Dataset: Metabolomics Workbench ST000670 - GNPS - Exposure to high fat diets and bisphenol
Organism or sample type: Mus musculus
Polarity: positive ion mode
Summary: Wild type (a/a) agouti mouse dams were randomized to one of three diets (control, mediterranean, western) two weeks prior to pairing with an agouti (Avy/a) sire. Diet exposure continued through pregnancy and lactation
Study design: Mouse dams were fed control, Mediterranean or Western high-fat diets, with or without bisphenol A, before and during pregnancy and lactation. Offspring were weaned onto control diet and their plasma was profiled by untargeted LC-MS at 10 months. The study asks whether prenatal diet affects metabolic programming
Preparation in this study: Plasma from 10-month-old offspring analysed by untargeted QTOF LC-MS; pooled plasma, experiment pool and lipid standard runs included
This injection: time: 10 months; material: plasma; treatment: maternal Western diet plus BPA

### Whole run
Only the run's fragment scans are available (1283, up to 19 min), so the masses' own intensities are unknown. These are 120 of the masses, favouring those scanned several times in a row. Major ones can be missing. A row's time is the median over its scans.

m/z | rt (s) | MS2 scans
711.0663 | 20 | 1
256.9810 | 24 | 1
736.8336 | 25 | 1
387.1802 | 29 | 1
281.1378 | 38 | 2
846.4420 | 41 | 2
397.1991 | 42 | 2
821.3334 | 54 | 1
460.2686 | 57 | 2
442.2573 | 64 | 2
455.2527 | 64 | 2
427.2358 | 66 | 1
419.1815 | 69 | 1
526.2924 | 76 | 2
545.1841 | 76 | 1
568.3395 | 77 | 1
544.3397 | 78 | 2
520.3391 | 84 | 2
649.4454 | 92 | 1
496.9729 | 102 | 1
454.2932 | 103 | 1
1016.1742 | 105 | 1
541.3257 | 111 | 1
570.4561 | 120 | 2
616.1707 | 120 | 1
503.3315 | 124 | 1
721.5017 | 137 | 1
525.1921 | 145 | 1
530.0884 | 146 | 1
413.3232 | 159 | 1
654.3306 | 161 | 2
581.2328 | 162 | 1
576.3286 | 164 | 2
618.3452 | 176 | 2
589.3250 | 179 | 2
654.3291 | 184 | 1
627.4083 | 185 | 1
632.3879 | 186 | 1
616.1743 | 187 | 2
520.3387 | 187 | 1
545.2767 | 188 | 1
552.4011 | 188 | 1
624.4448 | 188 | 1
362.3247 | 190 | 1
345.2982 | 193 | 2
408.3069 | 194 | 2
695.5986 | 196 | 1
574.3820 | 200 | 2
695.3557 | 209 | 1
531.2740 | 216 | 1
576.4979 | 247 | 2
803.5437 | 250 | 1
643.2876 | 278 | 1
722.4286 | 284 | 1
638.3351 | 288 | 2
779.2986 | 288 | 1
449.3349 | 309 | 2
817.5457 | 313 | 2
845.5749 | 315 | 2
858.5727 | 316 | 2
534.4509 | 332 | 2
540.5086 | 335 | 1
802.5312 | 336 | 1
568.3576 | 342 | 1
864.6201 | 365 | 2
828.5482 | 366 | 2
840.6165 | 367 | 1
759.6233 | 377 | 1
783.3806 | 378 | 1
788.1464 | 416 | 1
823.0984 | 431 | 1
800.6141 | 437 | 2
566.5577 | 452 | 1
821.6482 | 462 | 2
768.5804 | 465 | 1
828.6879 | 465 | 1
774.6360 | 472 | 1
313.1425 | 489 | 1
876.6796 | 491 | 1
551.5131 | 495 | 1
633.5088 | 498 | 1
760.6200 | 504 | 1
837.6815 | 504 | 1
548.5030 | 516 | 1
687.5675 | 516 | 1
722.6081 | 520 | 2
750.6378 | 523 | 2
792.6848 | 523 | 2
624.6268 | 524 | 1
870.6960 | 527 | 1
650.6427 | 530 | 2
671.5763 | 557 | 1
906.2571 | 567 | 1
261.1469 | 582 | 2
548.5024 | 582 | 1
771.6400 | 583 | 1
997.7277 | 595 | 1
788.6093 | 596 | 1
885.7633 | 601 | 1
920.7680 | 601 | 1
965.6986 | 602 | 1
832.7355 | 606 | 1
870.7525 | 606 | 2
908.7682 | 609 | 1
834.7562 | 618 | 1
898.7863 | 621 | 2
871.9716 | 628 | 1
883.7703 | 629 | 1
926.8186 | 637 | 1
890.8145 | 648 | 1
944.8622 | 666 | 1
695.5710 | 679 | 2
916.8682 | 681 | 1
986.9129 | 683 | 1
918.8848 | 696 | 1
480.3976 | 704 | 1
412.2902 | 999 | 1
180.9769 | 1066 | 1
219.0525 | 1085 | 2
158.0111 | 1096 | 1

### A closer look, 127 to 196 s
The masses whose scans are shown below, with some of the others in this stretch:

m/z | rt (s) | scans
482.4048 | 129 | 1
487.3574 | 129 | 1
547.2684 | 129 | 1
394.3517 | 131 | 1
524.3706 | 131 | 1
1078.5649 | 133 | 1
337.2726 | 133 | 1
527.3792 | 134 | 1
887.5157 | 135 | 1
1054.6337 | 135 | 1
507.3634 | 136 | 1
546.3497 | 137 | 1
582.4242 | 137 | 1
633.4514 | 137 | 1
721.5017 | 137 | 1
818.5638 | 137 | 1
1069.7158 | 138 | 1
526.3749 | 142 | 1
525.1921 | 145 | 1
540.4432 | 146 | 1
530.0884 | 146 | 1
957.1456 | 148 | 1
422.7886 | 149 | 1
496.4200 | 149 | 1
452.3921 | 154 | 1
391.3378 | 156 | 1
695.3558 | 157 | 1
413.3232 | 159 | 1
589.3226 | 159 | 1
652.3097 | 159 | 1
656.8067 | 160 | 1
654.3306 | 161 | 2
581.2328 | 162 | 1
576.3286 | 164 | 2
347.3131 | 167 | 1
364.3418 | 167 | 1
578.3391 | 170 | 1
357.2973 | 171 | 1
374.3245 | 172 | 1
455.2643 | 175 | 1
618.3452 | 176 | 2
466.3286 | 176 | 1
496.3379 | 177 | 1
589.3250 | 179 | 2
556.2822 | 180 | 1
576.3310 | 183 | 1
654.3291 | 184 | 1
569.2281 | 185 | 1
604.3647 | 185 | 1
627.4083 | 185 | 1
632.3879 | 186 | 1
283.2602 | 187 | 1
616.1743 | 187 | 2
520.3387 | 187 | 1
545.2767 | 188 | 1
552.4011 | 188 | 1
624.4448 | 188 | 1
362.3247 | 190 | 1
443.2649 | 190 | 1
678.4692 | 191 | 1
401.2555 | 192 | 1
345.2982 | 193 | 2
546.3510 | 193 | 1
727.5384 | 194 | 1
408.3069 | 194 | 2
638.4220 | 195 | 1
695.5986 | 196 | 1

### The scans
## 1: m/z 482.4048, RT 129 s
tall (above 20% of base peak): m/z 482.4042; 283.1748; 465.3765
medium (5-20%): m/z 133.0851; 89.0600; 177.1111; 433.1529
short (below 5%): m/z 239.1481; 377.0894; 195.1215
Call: Ion C25H56NO7+, likely [M+NH4]+ of C25H52O7; structure open. Likely class: Organooxygen compounds.
Peak formulas, by exact mass:
- m/z 482.4042 precursor
- m/z 465.3765 C25H53O7+ (NH3 lost)
- m/z 283.1748 C12H27O7+ (C13H29N lost)
Candidates for C25H52O7 [M+NH4]+, with the chance of each:
- CCCCCCCCCCCCCOCCOCCOCCOCCOCCOCCO 22%
- CCCCCCCCCCCC(C)OCCOCCOCCOCCOCCOCCO (in silico) 10%
- other 68%

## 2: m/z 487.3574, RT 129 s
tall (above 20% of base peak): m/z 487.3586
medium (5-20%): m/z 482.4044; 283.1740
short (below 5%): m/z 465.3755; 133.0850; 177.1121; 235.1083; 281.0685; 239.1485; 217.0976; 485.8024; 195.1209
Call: Appears at about the same time as scan 1, and the two masses fit one molecule, C25H52O7, as [M+NH4]+ there and [M+Na]+ here. That would make the ion C25H52NaO7+.

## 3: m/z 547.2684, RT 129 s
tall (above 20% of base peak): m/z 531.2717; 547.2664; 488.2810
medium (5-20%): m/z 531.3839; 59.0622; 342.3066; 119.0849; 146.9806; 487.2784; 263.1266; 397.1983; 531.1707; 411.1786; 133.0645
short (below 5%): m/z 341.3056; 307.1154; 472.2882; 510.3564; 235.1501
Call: Ion formula probably C25H45N2O7P2+. This ion alone may not settle the call.

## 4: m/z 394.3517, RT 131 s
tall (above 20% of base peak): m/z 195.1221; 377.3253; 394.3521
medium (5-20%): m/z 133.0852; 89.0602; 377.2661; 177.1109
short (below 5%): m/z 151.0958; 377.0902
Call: Ion C21H48NO5+, likely [M+NH4]+ of C21H44O5; structure open. Likely class: Organooxygen compounds.
Peak formulas, by exact mass:
- m/z 394.3521 precursor
- m/z 377.3253 C21H45O5+ (NH3 lost)
- m/z 195.1221 C8H19O5+ (C13H29N lost)
Candidates for C21H44O5 [M+NH4]+, with the chance of each:
- 2-[2-[2-(2-tridecoxyethoxy)ethoxy]ethoxy]ethanol, CCCCCCCCCCCCCOCCOCCOCCOCCO 26%
- 2-[2-[2-[2-(11-methyldodecoxy)ethoxy]ethoxy]ethoxy]ethanol, CC(C)CCCCCCCCCCOCCOCCOCCOCCO 3%
- other 71%

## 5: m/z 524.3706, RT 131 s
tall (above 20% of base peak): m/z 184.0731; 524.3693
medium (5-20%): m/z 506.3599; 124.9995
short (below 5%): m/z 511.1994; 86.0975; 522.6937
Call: Composition C26H55NO7P+; not identified further. Likely class: Glycerophospholipids.
Peak formulas, by exact mass:
- m/z 524.3693 precursor
- m/z 506.3599 C26H53NO6P+ (H2O lost)
- m/z 184.0731 C5H15NO4P+
- m/z 124.9995 C2H6O4P+

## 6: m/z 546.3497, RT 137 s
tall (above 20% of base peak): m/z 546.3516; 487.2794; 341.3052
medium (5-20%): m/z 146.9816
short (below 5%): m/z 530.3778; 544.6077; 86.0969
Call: Likely the lipid LPC 18:0 (C26H54NO7P, [M+Na]+).
Peak formulas, by exact mass:
- m/z 546.3516 precursor
- m/z 487.2794 C23H45NaO7P+ (C3H9N lost)
- m/z 341.3052 C21H41O3+
- m/z 146.9816 C2H5NaO4P+

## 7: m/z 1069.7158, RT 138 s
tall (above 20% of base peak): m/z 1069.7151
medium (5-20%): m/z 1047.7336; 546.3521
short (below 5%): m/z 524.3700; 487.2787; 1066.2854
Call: Comes out with scan 6, and the two masses fit one molecule, C26H54NO7P, as [M+Na]+ there and [2M+Na]+ here. The ion is then C52H108N2NaO14P2+.

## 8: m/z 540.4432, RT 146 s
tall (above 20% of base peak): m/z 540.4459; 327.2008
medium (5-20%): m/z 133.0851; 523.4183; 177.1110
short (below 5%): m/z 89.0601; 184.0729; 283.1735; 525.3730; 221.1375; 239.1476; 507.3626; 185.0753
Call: Ion C28H62NO8+, likely [M+NH4]+ of C28H58O8; structure open.
Peak formulas, by exact mass:
- m/z 540.4459 precursor
- m/z 523.4183 C28H59O8+ (NH3 lost)
- m/z 327.2008 C14H31O8+
Candidates for C28H58O8 [M+NH4]+, with the chance of each:
- CCCCCCCCCCCCCCOCCOCCOCCOCCOCCOCCOCCO 26%
- CCCCCCCCCCCCC(C)OCCOCCOCCOCCOCCOCCOCCO (in silico) 6%
- other 68%

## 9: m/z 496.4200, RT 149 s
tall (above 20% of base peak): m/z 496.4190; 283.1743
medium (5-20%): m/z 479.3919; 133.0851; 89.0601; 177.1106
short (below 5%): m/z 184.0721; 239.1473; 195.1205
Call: Ion C26H58NO7+, likely [M+NH4]+ of C26H54O7; structure open. Likely class: Organooxygen compounds.
Peak formulas, by exact mass:
- m/z 496.4190 precursor
- m/z 479.3919 C26H55O7+ (NH3 lost)
- m/z 283.1743 C12H27O7+

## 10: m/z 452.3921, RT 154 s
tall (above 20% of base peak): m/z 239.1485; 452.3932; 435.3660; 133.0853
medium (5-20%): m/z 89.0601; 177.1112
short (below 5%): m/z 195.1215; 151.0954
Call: Ion C24H54NO6+, likely [M+NH4]+ of C24H50O6; structure open. Likely class: Organooxygen compounds.
Peak formulas, by exact mass:
- m/z 452.3932 precursor
- m/z 435.3660 C24H51O6+ (NH3 lost)
- m/z 239.1485 C10H23O6+
Candidates for C24H50O6 [M+NH4]+, with the chance of each:
- CCCCCCCCCCCCCCOCCOCCOCCOCCOCCO 43%
- CCCCCCCCCCCCC(C)OCCOCCOCCOCCOCCO (in silico) 5%
- other 52%

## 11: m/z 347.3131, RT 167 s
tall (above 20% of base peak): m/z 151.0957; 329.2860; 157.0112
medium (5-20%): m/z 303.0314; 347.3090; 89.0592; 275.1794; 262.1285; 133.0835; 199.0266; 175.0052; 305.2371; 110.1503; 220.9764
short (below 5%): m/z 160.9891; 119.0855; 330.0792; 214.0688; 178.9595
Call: Ion formula probably C20H43O4+. A better scan would help confirm this.
Peak formulas, by exact mass:
- m/z 151.0957 C6H15O4+ (C14H28 lost)
- m/z 119.0855 C9H11+
Candidates for C20H42O4 [M+H]+, with the chance of each:
- 2-[2-(2-tetradecoxyethoxy)ethoxy]ethanol, CCCCCCCCCCCCCCOCCOCCOCCO 25%
- 2-[2-(2-tetradecan-2-yloxyethoxy)ethoxy]ethanol, CCCCCCCCCCCCC(C)OCCOCCOCCO 3%
- other 72%

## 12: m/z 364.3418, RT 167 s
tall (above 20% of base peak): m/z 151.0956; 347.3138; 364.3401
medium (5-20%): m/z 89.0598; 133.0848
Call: Likely 2-[2-(2-tetradecoxyethoxy)ethoxy]ethanol, CCCCCCCCCCCCCCOCCOCCOCCO or a close isomer (C20H42O4, [M+NH4]+). Likely class: Organooxygen compounds.
Peak formulas, by exact mass:
- m/z 364.3401 precursor
- m/z 347.3138 C20H43O4+ (NH3 lost)
- m/z 151.0956 C6H15O4+

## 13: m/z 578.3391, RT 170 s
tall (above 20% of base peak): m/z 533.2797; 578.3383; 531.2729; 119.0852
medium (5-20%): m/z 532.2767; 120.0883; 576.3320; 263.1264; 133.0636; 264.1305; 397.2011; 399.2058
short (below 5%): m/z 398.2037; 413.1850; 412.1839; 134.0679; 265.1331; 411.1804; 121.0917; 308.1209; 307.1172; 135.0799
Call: Mass differences fit C2H7N to 533.2797. By mass alone: 119.0852 C9H11+.

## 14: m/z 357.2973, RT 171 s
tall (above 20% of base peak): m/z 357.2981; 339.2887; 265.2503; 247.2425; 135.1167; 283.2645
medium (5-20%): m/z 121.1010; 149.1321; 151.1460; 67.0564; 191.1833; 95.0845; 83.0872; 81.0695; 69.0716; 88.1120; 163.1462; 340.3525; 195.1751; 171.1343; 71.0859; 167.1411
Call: Composition C21H41O4+; not identified further. Likely class: Glycerolipids.
Peak formulas, by exact mass:
- m/z 357.2981 precursor
- m/z 339.2887 C21H39O3+ (H2O lost)
- m/z 265.2503 C18H33O+ (C3H8O3 lost)
- m/z 247.2425 C18H31+
- m/z 149.1321 C11H17+
- m/z 135.1167 C10H15+
- m/z 121.1010 C9H13+
- m/z 95.0845 C7H11+
- m/z 81.0695 C6H9+
- m/z 71.0859 C5H11+

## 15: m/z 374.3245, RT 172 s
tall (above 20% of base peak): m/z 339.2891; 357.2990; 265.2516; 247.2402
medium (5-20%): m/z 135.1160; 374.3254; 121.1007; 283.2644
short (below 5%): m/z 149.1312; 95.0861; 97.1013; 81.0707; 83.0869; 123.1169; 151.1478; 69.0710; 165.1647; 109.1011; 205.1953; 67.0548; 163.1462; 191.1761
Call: Lipid MG 18:1 (C21H40O4, [M+NH4]+); chains and positions are not fixed.
Peak formulas, by exact mass:
- m/z 374.3254 precursor
- m/z 357.2990 C21H41O4+ (NH3 lost)
- m/z 339.2891 C21H39O3+ (H2O + NH3 lost)
- m/z 265.2516 C18H33O+
- m/z 247.2402 C18H31+
- m/z 149.1312 C11H17+
- m/z 135.1160 C10H15+
- m/z 121.1007 C9H13+
- m/z 95.0861 C7H11+

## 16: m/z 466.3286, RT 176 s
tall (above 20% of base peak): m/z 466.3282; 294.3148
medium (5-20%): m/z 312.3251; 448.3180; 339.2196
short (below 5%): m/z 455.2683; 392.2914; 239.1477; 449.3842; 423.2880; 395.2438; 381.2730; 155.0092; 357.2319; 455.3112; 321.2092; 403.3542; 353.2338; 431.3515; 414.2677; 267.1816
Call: Ion C23H49NO6P+, likely [M+H]+ of C23H48NO6P; structure open. Likely class: Glycerophospholipids.
Peak formulas, by exact mass:
- m/z 466.3282 precursor
- m/z 448.3180 C23H47NO5P+ (H2O lost)
- m/z 423.2880 C21H44O6P+ (C2H5N lost)
- m/z 392.2914 C20H43NO4P+ (C3H6O2 lost)
- m/z 381.2730 C19H42O5P+ (C4H7NO lost)
- m/z 312.3251 C20H42NO+ (C3H7O5P lost)
- m/z 294.3148 C20H40N+ (C3H9O6P lost)
- m/z 155.0092 C3H8O5P+

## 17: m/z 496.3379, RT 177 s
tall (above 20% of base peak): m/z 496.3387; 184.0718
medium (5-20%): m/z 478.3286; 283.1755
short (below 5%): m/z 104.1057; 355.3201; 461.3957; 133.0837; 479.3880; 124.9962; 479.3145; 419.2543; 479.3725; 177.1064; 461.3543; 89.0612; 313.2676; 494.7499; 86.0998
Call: Composition C24H51NO7P+; not identified further. Likely class: Glycerophospholipids.
Peak formulas, by exact mass:
- m/z 496.3387 precursor
- m/z 478.3286 C24H49NO6P+ (H2O lost)
- m/z 355.3201 C22H43O3+ (C2H8NO4P lost)
- m/z 184.0718 C5H15NO4P+
- m/z 104.1057 C5H14NO+

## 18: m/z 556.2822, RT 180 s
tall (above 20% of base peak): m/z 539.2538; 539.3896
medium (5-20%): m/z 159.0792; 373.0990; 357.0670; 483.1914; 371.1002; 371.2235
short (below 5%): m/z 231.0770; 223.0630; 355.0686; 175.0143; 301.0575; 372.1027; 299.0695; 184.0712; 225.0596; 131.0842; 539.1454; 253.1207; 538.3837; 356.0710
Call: Ranked ion formulas (unconfirmed): C30H42N3O5S+ 0.13. Mass differences fit NH3 to 539.2538.

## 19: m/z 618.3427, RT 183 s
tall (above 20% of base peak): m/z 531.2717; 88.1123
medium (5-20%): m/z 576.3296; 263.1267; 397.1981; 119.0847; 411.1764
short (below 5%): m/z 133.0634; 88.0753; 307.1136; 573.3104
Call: Ranked ion formulas (unconfirmed): C37H48NO7+ 0.16; C30H53NO10P+ 0.09. Mass differences fit C2H2O to 576.3296. By mass alone: 119.0847 C9H11+, 88.1123 C5H14N+.

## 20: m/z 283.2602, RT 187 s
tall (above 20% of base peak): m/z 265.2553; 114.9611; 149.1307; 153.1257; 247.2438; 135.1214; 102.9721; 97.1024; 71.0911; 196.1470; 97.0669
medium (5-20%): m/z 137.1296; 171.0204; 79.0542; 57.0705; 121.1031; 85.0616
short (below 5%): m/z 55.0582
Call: By mass alone: 79.0542 C6H7+, 57.0705 C4H9+.

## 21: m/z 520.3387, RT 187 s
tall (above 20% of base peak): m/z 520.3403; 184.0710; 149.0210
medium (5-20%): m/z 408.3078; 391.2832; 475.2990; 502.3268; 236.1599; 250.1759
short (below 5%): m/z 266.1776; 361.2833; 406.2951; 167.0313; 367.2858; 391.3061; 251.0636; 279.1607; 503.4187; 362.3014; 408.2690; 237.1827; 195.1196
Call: lysophosphatidylcholine; LPC 18:2; C26H50NO7P; [M+H]+.
Peak formulas, by exact mass:
- m/z 520.3403 precursor
- m/z 502.3268 C26H49NO6P+ (H2O lost)
- m/z 408.3078 C24H42NO4+
- m/z 406.2951 C24H40NO4+
- m/z 391.2832 C24H39O4+
- m/z 361.2833 C20H42O3P+ (C6H9NO4 lost)
- m/z 279.1607 C19H21NO+•
- m/z 237.1827 C15H25O2+

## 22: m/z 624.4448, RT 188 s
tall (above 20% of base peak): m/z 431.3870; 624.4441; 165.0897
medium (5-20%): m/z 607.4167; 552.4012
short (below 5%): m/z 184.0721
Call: Ion C35H62NO8+, likely [M+NH4]+ of C35H58O8; structure open. Likely class: Prenol lipids.
Peak formulas, by exact mass:
- m/z 624.4441 precursor
- m/z 607.4167 C35H59O8+ (NH3 lost)
- m/z 552.4012 C35H54NO4+
- m/z 431.3870 C29H51O2+ (C6H11NO6 lost)
- m/z 165.0897 C10H13O2+
Candidates for C35H58O8 [M+NH4]+, with the chance of each:
- Cc1c(C)c2c(c(C)c1OC1OC(C(=O)O)C(O)C(O)C1O)CCC(C)(CCCC(C)CCCC(C)CCCC(C)C)O2 (in silico) 23%
- other 77%

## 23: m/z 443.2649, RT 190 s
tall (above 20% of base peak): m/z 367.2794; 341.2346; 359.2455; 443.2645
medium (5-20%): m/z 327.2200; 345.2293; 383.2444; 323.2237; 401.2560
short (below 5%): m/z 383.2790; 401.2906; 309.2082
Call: Composition C25H41NaO3P+; not identified further. May be an in-source fragment.

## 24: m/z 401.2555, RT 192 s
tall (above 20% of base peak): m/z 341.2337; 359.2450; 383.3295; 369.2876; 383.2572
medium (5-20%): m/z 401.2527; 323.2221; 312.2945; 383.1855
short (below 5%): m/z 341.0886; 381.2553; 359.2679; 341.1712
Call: Mass differences fit C2H2O to 359.2450, C2H4O2 to 341.2337.

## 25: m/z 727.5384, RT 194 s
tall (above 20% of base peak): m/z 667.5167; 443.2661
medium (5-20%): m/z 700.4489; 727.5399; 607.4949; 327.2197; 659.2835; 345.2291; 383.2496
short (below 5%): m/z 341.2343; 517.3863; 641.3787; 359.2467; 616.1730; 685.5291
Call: Ranked ion formulas (unconfirmed): C40H76N2O7P+ 0.15. Mass differences fit C2H4O2 to 667.5167.

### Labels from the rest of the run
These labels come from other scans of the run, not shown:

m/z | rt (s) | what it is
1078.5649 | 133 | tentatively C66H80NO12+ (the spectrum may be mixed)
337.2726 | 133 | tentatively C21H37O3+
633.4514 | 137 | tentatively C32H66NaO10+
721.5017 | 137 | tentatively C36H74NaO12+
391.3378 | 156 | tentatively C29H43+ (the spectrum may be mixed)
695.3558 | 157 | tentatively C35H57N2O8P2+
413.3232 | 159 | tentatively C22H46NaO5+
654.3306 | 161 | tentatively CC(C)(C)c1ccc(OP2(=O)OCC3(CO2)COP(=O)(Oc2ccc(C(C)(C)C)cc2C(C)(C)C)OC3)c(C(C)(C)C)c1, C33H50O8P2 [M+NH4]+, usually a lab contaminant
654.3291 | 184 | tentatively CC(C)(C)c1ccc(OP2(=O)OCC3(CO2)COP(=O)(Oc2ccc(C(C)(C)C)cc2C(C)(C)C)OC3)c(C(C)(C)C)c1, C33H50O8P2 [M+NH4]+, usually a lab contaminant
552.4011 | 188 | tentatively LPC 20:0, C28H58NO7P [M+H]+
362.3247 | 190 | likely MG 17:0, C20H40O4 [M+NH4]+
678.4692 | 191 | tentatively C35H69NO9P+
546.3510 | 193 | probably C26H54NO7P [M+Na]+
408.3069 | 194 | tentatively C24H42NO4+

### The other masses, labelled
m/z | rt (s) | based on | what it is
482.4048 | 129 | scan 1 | probably C25H52O7 [M+NH4]+
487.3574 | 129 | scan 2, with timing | probably [M+Na]+ of the molecule that gives 482.4048 (C25H52O7)
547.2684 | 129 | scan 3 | tentatively C25H45N2O7P2+
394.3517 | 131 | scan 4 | probably C21H44O5 [M+NH4]+
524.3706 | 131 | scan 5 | C26H55NO7P+
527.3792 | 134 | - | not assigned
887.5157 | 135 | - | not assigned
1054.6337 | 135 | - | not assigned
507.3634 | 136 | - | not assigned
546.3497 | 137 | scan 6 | likely LPC 18:0, C26H54NO7P [M+Na]+
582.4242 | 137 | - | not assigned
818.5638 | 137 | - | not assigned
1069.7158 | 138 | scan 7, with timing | probably [2M+Na]+ of the molecule that gives 546.3497 (likely LPC 18:0)
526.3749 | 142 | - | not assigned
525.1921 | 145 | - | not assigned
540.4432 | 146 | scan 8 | probably C28H58O8 [M+NH4]+, in a PEG-type series, so probably a contaminant
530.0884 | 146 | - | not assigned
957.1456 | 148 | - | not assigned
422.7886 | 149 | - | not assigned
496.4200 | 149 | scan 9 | probably C26H54O7 [M+NH4]+, in a PEG-type series, so probably a contaminant
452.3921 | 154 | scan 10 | probably C24H50O6 [M+NH4]+, in a PEG-type series, so probably a contaminant
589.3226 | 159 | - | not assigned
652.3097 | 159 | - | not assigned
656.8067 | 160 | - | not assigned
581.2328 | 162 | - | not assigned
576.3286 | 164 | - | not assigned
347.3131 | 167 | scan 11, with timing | probably [M+H]+ of the molecule that gives 364.3418 (likely 2-[2-(2-tetradecoxyethoxy)ethoxy]ethanol or an isomer), usually a lab contaminant
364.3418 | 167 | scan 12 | likely 2-[2-(2-tetradecoxyethoxy)ethoxy]ethanol or an isomer, C20H42O4 [M+NH4]+, usually a lab contaminant
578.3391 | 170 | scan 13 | not assigned
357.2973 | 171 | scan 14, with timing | probably [M+H]+ of the molecule that gives 374.3245 (MG 18:1)
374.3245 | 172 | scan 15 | MG 18:1, C21H40O4 [M+NH4]+
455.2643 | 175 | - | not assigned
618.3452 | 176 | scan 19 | not assigned
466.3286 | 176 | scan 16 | probably C23H48NO6P [M+H]+
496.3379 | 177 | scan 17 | C24H51NO7P+
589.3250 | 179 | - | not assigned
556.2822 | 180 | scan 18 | not assigned
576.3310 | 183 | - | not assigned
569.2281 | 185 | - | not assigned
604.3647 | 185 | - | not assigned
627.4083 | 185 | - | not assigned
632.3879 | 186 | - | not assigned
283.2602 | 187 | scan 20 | not assigned
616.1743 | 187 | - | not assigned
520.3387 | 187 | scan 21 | LPC 18:2, C26H50NO7P [M+H]+
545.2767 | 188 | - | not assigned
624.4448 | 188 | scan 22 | probably C35H58O8 [M+NH4]+
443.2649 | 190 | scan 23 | probably C25H41NaO3P+
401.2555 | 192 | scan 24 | not assigned
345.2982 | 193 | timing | probably [M+H]+ of the molecule that gives 362.3247 (likely MG 17:0)
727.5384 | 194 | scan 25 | not assigned
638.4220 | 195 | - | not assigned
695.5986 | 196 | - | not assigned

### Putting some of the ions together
- At 129 s, 2 masses probably come from one molecule, C25H52O7: 482.4048 [M+NH4]+ and 487.3574 [M+Na]+.
- At 137 s, 2 masses probably come from one molecule, likely LPC 18:0 (C26H54NO7P): 546.3497 [M+Na]+ and 1069.7158 [2M+Na]+.
- At 167 s, 2 masses probably come from one molecule, likely 2-[2-(2-tetradecoxyethoxy)ethoxy]ethanol or an isomer (C20H42O4), usually a lab contaminant: 364.3418 [M+NH4]+ and 347.3131 [M+H]+.
- At 172 s, 2 masses probably come from one molecule, MG 18:1 (C21H40O4): 374.3245 [M+NH4]+ and 357.2973 [M+H]+.
- At 190 s, 2 masses probably come from one molecule, likely MG 17:0 (C20H40O4): 362.3247 [M+NH4]+ and 345.2982 [M+H]+.